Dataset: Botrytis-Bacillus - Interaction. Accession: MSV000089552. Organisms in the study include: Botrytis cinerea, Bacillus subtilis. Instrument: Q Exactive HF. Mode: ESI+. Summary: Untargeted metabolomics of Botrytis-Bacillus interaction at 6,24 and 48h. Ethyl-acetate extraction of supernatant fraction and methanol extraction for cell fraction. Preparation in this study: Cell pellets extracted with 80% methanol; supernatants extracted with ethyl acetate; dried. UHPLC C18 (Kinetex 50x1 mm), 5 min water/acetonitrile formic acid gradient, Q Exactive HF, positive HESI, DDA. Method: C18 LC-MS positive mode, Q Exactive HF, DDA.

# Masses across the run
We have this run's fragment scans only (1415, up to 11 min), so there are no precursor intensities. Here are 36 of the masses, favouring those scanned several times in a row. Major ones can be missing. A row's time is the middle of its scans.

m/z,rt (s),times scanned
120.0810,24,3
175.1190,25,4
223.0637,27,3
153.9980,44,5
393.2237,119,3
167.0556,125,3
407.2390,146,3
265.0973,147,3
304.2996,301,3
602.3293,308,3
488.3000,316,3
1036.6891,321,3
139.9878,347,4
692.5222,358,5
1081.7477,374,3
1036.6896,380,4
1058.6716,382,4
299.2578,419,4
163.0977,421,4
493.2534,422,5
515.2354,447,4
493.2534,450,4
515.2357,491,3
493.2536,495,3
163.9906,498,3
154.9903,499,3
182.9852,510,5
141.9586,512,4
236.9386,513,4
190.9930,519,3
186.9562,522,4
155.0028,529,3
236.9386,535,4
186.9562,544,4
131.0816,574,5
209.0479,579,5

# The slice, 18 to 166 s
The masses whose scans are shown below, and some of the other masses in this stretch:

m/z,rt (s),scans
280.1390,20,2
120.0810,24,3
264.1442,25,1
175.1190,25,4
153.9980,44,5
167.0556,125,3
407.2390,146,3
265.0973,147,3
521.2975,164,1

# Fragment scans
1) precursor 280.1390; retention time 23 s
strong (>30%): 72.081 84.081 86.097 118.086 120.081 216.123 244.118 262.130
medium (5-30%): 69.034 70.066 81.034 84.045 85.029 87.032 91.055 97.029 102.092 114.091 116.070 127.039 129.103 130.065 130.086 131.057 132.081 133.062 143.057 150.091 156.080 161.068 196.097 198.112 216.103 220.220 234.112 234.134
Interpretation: C11H22NO7+; most likely C11H21NO7 as [M+H]+. No structure assigned. Estimated probability 0.96. Likely class: Carboxylic acids and derivatives.
Annotated peaks: 69.034 C4H5O+ | 70.066 C4H8N+ | 72.081 C4H10N+ | 81.034 C5H5O+ | 84.045 C4H6NO+ | 84.081 C5H10N+ | 85.029 C4H5O2+ | 86.097 C5H12N+ | 91.055 C7H7+ | 97.029 C5H5O2+ | 102.092 C5H12NO+ | 114.091 C6H12NO+ | 116.070 C5H10NO2+ | 118.086 C5H12NO2+ | 120.081 C8H10N+ | 127.039 C6H7O3+ | 130.065 C9H8N+ | 130.086 C6H12NO2+ | 132.081 C9H10N+ | 150.091 C9H12NO+ | 196.097 C10H14NO3+ | 198.112 C10H16NO3+ | 216.123 C10H18NO4+ (loss of CH2O2 + H2O) | 234.134 C10H20NO5+ (loss of CH2O2) | 244.118 C11H18NO5+ (loss of 2 H2O) | 262.130 C11H20NO6+ (loss of H2O)
Candidates for C11H21NO7 [M+H]+, with the chance of each: CC(C)C(NCC(=O)C(O)C(O)C(O)CO)C(=O)O, p=0.12 | N-(1-Deoxy-1-fructosyl)valine, CC(C)C(NCC1(O)OC(CO)C(O)C1O)C(=O)O, p=0.08 | N-(1-deoxy-fructopyranos-1-yl)-valine betaine, CC(C)C(NCC1(O)OCC(O)C(O)C1O)C(=O)O, p=0.06 | CC(C)C(NC(C=O)C(O)C(O)C(O)CO)C(=O)O, p=0.05 | other, p=0.69

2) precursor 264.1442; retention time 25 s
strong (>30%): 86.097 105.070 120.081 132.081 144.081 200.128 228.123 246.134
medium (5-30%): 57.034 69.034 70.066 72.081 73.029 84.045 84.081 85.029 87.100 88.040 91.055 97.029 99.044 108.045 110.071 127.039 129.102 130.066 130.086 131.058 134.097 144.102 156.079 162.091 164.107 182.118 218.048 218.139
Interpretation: C11H22NO6+; most likely C11H21NO6 as [M+H]+. No structure assigned. Estimated probability 0.95.
Annotated peaks: 57.034 C3H5O+ | 69.034 C4H5O+ | 70.066 C4H8N+ | 72.081 C4H10N+ | 73.029 C3H5O2+ | 84.045 C4H6NO+ | 84.081 C5H10N+ | 85.029 C4H5O2+ | 86.097 C5H12N+ | 88.040 C3H6NO2+ | 91.055 C7H7+ | 97.029 C5H5O2+ | 99.044 C5H7O2+ | 105.070 C8H9+ | 108.045 C6H6NO+ | 120.081 C8H10N+ | 127.039 C6H7O3+ | 130.066 C9H8N+ | 130.086 C6H12NO2+ | 132.081 C9H10N+ | 134.097 C9H12N+ | 144.081 C10H10N+ | 144.102 C7H14NO2+ | 162.091 C10H12NO+ | 164.107 C10H14NO+ | 182.118 C10H16NO2+ | 200.128 C10H18NO3+ (loss of CH2O2 + H2O) | 218.139 C10H20NO4+ (loss of CH2O2) | 228.123 C11H18NO4+ (loss of 2 H2O) | 246.134 C11H20NO5+ (loss of H2O)
Candidates for C11H21NO6 [M+H]+, with the chance of each: CC(C)CC(NCC(=O)C(O)C(O)CO)C(=O)O, p=0.45 | CCC(C)C(NCC(=O)C(O)C(O)CO)C(=O)O, p=0.10 | other, p=0.45

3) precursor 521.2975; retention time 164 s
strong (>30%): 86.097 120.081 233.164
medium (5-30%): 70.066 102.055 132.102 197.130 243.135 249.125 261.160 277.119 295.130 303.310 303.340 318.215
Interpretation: C26H41N4O7+; most likely C26H40N4O7 as [M+H]+. No structure assigned. Estimated probability 0.98.
Annotated peaks: 70.066 C4H8N+ | 86.097 C5H12N+ | 102.055 C4H8NO2+ | 120.081 C8H10N+ | 132.102 C6H14NO2+ | 233.164 C14H21N2O+ | 243.135 C11H19N2O4+ | 249.125 C13H17N2O3+ | 261.160 C15H21N2O2+ | 277.119 C14H17N2O4+ | 295.130 C14H19N2O5+

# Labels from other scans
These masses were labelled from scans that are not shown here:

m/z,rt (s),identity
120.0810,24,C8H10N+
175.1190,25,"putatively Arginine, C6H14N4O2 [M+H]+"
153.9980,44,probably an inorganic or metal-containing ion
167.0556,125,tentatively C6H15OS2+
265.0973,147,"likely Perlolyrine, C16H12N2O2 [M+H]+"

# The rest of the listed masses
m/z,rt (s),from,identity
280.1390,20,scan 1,probably C11H21NO7 [M+H]+
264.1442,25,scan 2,probably C11H21NO6 [M+H]+
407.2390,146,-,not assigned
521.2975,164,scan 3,probably C26H40N4O7 [M+H]+